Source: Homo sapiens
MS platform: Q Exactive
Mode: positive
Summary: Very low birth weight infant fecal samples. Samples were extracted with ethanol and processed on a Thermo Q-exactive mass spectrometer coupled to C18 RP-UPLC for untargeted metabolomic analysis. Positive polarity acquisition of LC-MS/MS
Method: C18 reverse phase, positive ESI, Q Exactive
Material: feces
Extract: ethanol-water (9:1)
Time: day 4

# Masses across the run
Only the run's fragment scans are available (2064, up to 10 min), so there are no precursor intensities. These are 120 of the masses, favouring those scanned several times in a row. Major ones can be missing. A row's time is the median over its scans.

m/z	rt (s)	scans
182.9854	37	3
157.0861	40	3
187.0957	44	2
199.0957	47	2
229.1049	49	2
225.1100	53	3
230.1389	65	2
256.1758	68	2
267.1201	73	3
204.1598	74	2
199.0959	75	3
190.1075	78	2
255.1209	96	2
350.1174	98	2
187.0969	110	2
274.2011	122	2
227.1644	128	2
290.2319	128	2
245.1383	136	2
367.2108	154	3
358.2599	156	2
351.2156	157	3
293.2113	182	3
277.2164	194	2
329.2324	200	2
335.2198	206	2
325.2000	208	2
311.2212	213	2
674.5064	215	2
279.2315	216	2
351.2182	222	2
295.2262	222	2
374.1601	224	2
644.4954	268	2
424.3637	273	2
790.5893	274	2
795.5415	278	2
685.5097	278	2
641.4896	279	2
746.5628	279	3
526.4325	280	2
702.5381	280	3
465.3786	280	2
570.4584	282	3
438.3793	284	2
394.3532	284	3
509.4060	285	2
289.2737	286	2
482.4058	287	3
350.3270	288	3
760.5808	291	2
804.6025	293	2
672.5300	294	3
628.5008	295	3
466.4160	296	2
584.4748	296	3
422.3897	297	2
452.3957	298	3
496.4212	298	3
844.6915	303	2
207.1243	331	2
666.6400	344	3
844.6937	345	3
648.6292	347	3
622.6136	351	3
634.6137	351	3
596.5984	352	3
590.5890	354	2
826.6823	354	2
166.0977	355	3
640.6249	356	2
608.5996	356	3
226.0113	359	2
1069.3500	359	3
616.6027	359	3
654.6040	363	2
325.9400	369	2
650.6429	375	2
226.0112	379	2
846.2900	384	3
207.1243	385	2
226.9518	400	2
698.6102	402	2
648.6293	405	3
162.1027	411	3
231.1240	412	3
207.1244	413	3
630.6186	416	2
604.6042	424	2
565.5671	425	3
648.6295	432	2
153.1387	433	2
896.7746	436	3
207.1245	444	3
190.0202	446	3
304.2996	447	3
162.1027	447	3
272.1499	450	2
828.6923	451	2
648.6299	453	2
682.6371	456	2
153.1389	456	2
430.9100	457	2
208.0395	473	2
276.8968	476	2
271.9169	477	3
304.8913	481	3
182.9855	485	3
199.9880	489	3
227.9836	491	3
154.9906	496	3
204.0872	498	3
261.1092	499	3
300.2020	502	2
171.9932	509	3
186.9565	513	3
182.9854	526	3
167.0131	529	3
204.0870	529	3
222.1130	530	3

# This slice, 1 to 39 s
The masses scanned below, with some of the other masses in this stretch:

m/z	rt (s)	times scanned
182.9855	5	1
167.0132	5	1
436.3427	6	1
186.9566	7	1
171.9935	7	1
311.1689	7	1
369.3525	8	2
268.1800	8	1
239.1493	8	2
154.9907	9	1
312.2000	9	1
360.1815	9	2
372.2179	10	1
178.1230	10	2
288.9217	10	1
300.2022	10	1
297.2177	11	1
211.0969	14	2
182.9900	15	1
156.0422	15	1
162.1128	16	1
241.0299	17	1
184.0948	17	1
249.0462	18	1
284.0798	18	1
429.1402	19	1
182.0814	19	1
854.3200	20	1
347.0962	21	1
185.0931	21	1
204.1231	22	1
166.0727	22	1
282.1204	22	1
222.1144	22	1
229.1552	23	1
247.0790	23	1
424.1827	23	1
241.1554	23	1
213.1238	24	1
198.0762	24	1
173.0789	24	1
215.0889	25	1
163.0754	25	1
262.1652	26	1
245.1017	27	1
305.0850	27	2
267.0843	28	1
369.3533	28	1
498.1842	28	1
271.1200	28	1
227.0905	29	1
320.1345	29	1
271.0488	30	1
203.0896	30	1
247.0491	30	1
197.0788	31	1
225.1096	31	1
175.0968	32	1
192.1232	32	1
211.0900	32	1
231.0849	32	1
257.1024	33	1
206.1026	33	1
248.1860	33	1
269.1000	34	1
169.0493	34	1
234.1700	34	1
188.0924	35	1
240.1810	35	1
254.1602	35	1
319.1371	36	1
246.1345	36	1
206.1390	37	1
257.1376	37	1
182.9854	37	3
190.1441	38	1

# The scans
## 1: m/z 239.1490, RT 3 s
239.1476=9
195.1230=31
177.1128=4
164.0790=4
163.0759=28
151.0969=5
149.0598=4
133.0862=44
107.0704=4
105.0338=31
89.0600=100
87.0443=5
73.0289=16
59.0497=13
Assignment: Assigned product ions: 133.0862 C6H13O3+, 105.0338 C7H5O+, 89.0600 C4H9O2+. Ion formula C10H23O6+; adduct and structure open. May be an in-source fragment.

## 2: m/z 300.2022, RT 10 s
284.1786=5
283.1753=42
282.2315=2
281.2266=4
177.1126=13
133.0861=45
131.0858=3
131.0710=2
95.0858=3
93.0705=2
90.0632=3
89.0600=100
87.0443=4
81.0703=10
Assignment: Peaks explained: 283.1753 C12H27O7+, 133.0861 C6H13O3+, 89.0600 C4H9O2+. Best structure, with high confidence: Hexaethylene glycol, OCCOCCOCCOCCOCCOCCO (C12H26O7, [M+NH4]+).
Chance of each structure for C12H26O7 [M+NH4]+:
Hexaethylene glycol, OCCOCCOCCOCCOCCOCCO: 0.92
none of these: 0.08

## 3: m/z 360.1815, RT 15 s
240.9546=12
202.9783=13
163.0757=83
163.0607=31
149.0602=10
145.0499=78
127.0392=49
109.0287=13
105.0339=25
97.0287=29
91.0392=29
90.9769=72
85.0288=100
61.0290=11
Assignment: Tentatively Di(propylene glycol) dibenzoate, CC(COCC(C)OC(=O)c1ccccc1)OC(=O)c1ccccc1 or a related isomer (C20H22O5, [M+NH4]+). This scan alone may not settle the call.
Chance of each structure for C20H22O5 [M+NH4]+:
Di(propylene glycol) dibenzoate, CC(COCC(C)OC(=O)c1ccccc1)OC(=O)c1ccccc1: 0.29
2-(2-benzoyloxypropoxy)propyl benzoate, CC(COC(=O)c1ccccc1)OCC(C)OC(=O)c1ccccc1: 0.15
2-(1-benzoyloxypropan-2-yloxy)propyl benzoate, CC(COC(=O)c1ccccc1)OC(C)COC(=O)c1ccccc1: 0.08
3-(3-benzoyloxypropoxy)propyl benzoate, O=C(OCCCOCCCOC(=O)c1ccccc1)c1ccccc1: 0.04
none of these: 0.44

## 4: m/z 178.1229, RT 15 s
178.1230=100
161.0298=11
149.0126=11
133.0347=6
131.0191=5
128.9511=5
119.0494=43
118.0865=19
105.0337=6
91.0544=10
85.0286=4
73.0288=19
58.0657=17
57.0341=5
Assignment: Neutral losses: C3H9N to 119.0494. Peaks explained: 119.0494 C8H7O+, 105.0337 C7H5O+, 91.0544 C7H7+, 58.0657 C3H8N+. [M]+ of C11H16NO; best candidate, uncertain: trimethyl(phenacyl)azanium, C[N+](C)(C)CC(=O)c1ccccc1.
Chance of each structure for C11H16NO [M]+:
trimethyl(phenacyl)azanium, C[N+](C)(C)CC(=O)c1ccccc1: 0.69
none of these: 0.31

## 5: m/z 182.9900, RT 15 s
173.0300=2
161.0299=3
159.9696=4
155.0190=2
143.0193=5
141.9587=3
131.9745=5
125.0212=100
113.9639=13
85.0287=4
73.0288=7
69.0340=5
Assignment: Likely inorganic or metal-containing ion. This scan alone may not settle the call.

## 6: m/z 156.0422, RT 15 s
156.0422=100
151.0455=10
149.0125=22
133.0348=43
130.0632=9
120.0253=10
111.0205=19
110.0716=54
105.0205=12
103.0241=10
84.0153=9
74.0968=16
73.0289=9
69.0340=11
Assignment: Neutral losses: CH3NO to 111.0205. Ion formula probably C3H11NO4P+. This spectrum alone may not be enough to confirm it. Much of the strong signal is not assigned to this ion.

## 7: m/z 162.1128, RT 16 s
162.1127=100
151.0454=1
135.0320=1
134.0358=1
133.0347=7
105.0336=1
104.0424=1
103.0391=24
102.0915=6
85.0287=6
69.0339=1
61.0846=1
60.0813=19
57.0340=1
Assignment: Fragment formulas: 103.0391 C4H7O3+, 102.0915 C5H12NO+, 85.0287 C4H5O2+, 60.0813 C3H10N+. Ion formula C7H16NO3+; adduct and structure open.

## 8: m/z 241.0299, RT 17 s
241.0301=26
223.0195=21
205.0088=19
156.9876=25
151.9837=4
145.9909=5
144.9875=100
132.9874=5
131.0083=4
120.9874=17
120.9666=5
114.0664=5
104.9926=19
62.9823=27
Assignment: Neutral losses: H2O to 223.0195, 2 H2O to 205.0088. Ion formula probably C17H5O2+. May be an in-source fragment. Much of the strong signal is not assigned to this ion.

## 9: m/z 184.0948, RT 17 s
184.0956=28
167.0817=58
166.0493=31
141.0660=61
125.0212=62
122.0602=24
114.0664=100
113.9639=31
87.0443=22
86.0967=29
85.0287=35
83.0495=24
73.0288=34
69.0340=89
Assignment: Neutral losses: C3H9N to 125.0212. Ion formula C7H15NNaO3+; adduct and structure open. This scan alone may not settle the call.

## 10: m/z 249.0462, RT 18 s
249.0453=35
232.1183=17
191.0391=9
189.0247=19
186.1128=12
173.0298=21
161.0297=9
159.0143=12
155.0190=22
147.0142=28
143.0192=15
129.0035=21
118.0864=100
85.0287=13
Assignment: Neutral losses: C2H4O2 to 189.0247.

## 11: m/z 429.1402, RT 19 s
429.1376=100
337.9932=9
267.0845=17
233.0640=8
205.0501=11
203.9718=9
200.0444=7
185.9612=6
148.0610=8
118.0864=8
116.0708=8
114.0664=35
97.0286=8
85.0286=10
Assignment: Ion formula probably C19H25O11+. This scan alone may not settle the call.

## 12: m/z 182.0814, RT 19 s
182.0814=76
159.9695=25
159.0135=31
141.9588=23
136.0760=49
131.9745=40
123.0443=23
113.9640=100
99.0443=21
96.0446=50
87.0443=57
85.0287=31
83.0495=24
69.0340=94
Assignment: Neutral losses: CH2O2 to 136.0760. C9H12NO3+; most likely C9H11NO3 as [M+H]+. No structure assigned.

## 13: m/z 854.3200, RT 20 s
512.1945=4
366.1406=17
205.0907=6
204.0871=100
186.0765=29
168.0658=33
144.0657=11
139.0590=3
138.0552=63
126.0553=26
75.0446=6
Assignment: Assigned product ions: 366.1406 C14H24NO10+, 204.0871 C8H14NO5+, 186.0765 C8H12NO4+, 168.0658 C8H10NO3+, 138.0552 C7H8NO2+, 126.0553 C6H8NO2+. C32H56NO25+; most likely C32H55NO25 as [M+H]+. No structure assigned.
Chance of each structure for C32H55NO25 [M+H]+:
CC(=O)NC1C(OC2C(O)C(CO)OC(OC3C(CO)OC(O)C(O)C3O)C2O)OC(CO)C(OC2OC(C)C(O)C(O)C2O)C1OC1OC(CO)C(O)C(O)C1O: 0.05
Glycan LNFP III, CC(=O)NC1C(OC2C(O)C(CO)OC(OC3C(CO)OC(O)C(O)C3O)C2O)OC(CO)C(OC2OC(CO)C(O)C(O)C2O)C1OC1OC(C)C(O)C(O)C1O: 0.05
CC(=O)NC1C(OC2C(CO)OC(OC3C(CO)OC(O)C(O)C3O)C(O)C2O)OC(CO)C(OC2OC(CO)C(O)C(O)C2O)C1OC1OC(C)C(O)C(O)C1O: 0.04
Lacto-N-fucopentaose-2, CC(=O)NC1C(OC2C(O)C(CO)OC(OC(C(O)CO)C(O)C(O)C=O)C2O)OC(CO)C(OC2OC(C)C(O)C(O)C2O)C1OC1OC(CO)C(O)C(O)C1O: 0.04
none of these: 0.82

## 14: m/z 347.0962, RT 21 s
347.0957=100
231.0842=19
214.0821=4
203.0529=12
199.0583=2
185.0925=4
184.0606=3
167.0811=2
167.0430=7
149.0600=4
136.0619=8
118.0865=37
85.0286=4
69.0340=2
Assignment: Ion formula probably C12H20NaO10+. This scan alone may not settle the call.

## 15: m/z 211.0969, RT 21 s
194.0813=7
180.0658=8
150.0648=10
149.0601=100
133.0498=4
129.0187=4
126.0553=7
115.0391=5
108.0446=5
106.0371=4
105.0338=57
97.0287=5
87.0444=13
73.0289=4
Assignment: Fragments: 149.0601 C9H9O2+, 105.0338 C7H5O+. Tentatively 2-(2-Hydroxyethoxy)ethyl benzoate, O=C(OCCOCCO)c1ccccc1 or a related isomer (C11H14O4, [M+H]+).
Chance of each structure for C11H14O4 [M+H]+:
2-(2-Hydroxyethoxy)ethyl benzoate, O=C(OCCOCCO)c1ccccc1: 0.42
none of these: 0.58

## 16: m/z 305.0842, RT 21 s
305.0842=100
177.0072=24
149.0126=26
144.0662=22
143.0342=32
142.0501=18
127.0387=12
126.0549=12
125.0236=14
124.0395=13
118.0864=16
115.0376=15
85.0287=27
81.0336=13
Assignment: Fragments with one fitting formula: 142.0501 C6H8NO3+, 118.0864 C5H12NO2+, 85.0287 C4H5O2+.

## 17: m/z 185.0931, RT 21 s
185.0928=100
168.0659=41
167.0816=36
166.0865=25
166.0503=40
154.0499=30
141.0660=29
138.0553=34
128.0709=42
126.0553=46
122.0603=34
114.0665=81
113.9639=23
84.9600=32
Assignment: Neutral losses: NH3 to 168.0659, H2O to 167.0816, CH5N to 154.0499. Assigned product ions: 168.0659 C8H10NO3+, 167.0816 C8H11N2O2+, 128.0709 C6H10NO2+, 126.0553 C6H8NO2+. C8H13N2O3+; most likely C8H12N2O3 as [M+H]+. No structure assigned.

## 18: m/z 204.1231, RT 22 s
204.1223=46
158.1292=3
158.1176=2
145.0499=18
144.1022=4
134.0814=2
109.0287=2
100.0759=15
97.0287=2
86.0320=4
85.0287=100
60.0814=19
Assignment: Fragments: 145.0499 C6H9O4+, 144.1022 C7H14NO2+, 85.0287 C4H5O2+, 60.0814 C3H10N+. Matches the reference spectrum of Acetylcarnitine. Formula C9H18NO4, ion [M]+, structure CC(=O)OC(CC(=O)O)C[N+](C)(C)C.

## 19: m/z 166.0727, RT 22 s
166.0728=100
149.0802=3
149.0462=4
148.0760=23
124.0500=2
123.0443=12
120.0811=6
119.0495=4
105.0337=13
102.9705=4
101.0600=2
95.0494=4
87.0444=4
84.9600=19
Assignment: Neutral losses: NH3 to 149.0462. Ion formula probably C6H8N5O+. Another ion of the same compound would help confirm this.

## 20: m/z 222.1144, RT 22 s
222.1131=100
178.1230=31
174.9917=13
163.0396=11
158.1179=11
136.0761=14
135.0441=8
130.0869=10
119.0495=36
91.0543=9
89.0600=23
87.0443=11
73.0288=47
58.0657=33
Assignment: C12H16NO3+; most likely C12H15NO3 as [M+H]+. No structure assigned.

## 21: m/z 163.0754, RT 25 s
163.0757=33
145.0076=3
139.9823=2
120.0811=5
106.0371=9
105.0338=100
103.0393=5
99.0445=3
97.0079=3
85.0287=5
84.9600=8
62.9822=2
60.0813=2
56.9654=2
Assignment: Assigned product ions: 105.0338 C7H5O+, 85.0287 C4H5O2+. Ion formula C10H11O2+; adduct and structure open. May be an in-source fragment.

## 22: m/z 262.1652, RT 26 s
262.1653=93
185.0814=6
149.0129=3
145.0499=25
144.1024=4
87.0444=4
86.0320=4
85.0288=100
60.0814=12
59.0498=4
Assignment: [M+H]+ of CAR 5:0;O, C12H23NO5 (rule-based lipid annotation).

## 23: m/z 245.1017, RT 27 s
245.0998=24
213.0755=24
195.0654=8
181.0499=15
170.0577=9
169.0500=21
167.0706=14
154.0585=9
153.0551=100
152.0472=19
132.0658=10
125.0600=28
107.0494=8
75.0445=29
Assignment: Fragments: 213.0755 C10H13O5+, 181.0499 C9H9O4+, 169.0500 C8H9O4+, 153.0551 C8H9O3+, 125.0600 C7H9O2+, 75.0445 C3H7O2+. C11H17O6+; most likely C11H16O6 as [M+H]+. No structure assigned.

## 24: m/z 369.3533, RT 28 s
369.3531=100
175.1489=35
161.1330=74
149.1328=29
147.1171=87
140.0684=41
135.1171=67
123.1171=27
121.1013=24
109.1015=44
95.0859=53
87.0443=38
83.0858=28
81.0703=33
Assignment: Peaks explained: 161.1330 C12H17+, 147.1171 C11H15+. Ion formula C27H45+; adduct and structure open.

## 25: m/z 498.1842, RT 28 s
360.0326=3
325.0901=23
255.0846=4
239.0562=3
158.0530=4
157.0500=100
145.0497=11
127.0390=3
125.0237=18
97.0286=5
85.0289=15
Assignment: Fragments: 157.0500 C7H9O4+, 145.0497 C6H9O4+, 125.0237 C6H5O3+, 97.0286 C5H5O2+, 85.0289 C4H5O2+. C19H32NO14+; most likely C19H28O14 as [M+NH4]+. No structure assigned.
Chance of each structure for C19H28O14 [M+NH4]+:
COc1cc(OC2OC(COC3OC(CO)C(O)C(O)C3O)C(O)C(O)C2O)cc(O)c1O (in silico): 0.09
COc1c(O)cc(OC2OC(COC3OC(CO)C(O)C(O)C3O)C(O)C(O)C2O)cc1O (in silico): 0.04
none of these: 0.87

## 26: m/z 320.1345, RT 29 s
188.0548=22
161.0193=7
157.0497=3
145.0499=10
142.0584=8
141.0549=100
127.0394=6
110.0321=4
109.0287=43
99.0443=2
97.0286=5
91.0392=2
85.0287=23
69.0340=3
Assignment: Peaks explained: 188.0548 C7H10NO5+, 145.0499 C6H9O4+, 141.0549 C7H9O3+, 127.0394 C6H7O3+, 109.0287 C6H5O2+, 85.0287 C4H5O2+. Ion formula C13H22NO8+; adduct and structure open.

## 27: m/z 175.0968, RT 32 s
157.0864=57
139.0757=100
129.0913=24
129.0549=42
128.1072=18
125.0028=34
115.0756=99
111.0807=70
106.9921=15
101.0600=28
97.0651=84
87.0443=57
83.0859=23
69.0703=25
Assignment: Assigned ions: 157.0864 C8H13O3+, 139.0757 C8H11O2+, 115.0756 C6H11O2+, 111.0807 C7H11O+, 97.0651 C6H9O+, 87.0443 C4H7O2+. Ion formula C8H15O4+; adduct and structure open.

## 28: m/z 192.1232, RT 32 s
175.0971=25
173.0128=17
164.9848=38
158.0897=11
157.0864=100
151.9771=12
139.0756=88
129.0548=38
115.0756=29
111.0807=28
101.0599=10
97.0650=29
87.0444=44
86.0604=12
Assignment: Fragment formulas: 157.0864 C8H13O3+, 139.0756 C8H11O2+, 129.0548 C6H9O3+, 115.0756 C6H11O2+, 97.0650 C6H9O+, 87.0444 C4H7O2+. C8H18NO4+; most likely C8H14O4 as [M+NH4]+. No structure assigned.

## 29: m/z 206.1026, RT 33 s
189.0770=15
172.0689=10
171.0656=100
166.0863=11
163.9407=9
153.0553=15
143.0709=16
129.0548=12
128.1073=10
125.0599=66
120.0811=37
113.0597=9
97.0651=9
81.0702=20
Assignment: Fragment formulas: 171.0656 C8H11O4+, 143.0709 C7H11O3+, 125.0599 C7H9O2+, 81.0702 C6H9+. C8H16NO5+; most likely C8H12O5 as [M+NH4]+. No structure assigned.

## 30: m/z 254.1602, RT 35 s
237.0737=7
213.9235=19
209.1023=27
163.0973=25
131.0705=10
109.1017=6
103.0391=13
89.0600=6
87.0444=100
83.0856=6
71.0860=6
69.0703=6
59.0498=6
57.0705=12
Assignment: Peaks explained: 209.1023 C8H17O6+, 87.0444 C4H7O2+. C10H24NO6+; most likely C10H20O6 as [M+NH4]+. No structure assigned.

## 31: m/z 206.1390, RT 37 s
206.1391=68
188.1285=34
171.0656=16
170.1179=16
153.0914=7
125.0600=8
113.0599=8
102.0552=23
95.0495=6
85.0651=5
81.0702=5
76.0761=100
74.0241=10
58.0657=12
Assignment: Fragment formulas: 188.1285 C9H18NO3+, 170.1179 C9H16NO2+, 102.0552 C4H8NO2+, 76.0761 C3H10NO+, 74.0241 C2H4NO2+, 58.0657 C3H8N+. [M+H]+ of Dexpanthenol (C9H19NO4); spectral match. CC(C)(CO)C(O)C(=O)NCCCO Isomers are not excluded.

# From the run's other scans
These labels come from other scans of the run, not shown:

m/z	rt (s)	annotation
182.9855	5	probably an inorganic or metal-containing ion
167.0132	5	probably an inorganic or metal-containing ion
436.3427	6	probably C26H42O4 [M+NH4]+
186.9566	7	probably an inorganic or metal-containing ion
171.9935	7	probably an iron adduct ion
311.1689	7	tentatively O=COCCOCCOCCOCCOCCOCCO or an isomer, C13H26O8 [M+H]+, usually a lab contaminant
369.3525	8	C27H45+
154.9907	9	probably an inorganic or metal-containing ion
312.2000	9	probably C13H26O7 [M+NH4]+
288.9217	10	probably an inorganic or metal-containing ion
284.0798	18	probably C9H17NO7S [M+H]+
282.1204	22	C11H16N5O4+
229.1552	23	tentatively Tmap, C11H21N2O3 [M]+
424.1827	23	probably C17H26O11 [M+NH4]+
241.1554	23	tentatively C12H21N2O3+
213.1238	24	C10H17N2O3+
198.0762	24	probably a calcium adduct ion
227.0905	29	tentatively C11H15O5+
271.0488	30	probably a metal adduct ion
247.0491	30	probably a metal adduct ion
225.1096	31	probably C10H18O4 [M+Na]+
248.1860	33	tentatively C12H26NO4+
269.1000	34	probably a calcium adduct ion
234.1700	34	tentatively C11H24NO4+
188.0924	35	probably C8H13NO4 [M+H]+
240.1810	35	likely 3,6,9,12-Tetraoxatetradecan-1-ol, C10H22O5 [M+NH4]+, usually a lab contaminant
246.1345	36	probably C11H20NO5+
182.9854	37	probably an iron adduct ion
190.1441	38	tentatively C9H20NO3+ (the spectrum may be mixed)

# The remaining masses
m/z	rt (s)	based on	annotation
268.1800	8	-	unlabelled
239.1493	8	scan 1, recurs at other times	C10H23O6+ (perhaps background, or a peak's tail)
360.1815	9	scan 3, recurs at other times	tentatively Di(propylene glycol) dibenzoate or an isomer, C20H22O5 [M+NH4]+, usually a lab contaminant (perhaps background, or a peak's tail)
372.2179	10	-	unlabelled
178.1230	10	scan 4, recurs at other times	tentatively trimethyl(phenacyl)azanium, C11H16NO [M]+ (perhaps background, or a peak's tail)
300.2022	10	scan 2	Hexaethylene glycol, C12H26O7 [M+NH4]+, usually a lab contaminant
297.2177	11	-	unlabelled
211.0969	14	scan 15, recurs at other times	tentatively 2-(2-Hydroxyethoxy)ethyl benzoate or an isomer, C11H14O4 [M+H]+, usually a lab contaminant (perhaps background, or a peak's tail)
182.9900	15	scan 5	probably an inorganic or metal-containing ion
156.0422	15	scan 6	tentatively C3H11NO4P+ (the spectrum may be mixed)
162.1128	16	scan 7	C7H16NO3+
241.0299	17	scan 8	tentatively C17H5O2+ (the spectrum may be mixed)
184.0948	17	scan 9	probably C7H15NNaO3+
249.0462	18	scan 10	unlabelled
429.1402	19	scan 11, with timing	tentatively C19H25O11+, though it may just be [M+Na]+ of the molecule that gives 424.1827 (C17H26O11)
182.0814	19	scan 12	probably C9H11NO3 [M+H]+
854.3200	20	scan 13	probably C32H55NO25 [M+H]+
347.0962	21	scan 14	tentatively C12H20NaO10+
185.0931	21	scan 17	probably C8H12N2O3 [M+H]+
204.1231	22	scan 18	putatively Acetylcarnitine, C9H18NO4 [M]+
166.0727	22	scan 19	tentatively C6H8N5O+
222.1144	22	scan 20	probably C12H15NO3 [M+H]+
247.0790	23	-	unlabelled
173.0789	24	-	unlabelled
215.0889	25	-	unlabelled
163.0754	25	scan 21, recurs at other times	C10H11O2+ (perhaps background, or a peak's tail)
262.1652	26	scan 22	CAR 5:0;O, C12H23NO5 [M+H]+
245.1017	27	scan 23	probably C11H16O6 [M+H]+
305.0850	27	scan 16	unlabelled
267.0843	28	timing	probably [M+Na]+ of the molecule that gives 245.1017 (C11H16O6)
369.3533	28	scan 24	C27H45+
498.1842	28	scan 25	probably C19H28O14 [M+NH4]+
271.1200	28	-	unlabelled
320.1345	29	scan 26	C13H22NO8+
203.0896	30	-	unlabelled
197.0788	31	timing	probably [M+Na]+ of the molecule that gives 192.1232 (C8H14O4)
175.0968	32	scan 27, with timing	probably [M+H]+ of the molecule that gives 192.1232 (C8H14O4)
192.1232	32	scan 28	probably C8H14O4 [M+NH4]+
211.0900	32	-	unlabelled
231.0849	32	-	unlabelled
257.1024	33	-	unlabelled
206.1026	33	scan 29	probably C8H12O5 [M+NH4]+
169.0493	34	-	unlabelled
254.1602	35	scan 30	probably C10H20O6 [M+NH4]+
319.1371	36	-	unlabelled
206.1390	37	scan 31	putatively Dexpanthenol, C9H19NO4 [M+H]+
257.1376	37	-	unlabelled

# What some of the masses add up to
- At 27 s, 2 masses probably come from one molecule, C11H16O6: 245.1017 [M+H]+ and 267.0843 [M+Na]+.
- At 32 s, 3 masses probably come from one molecule, C8H14O4: 192.1232 [M+NH4]+, 175.0968 [M+H]+ and 197.0788 [M+Na]+.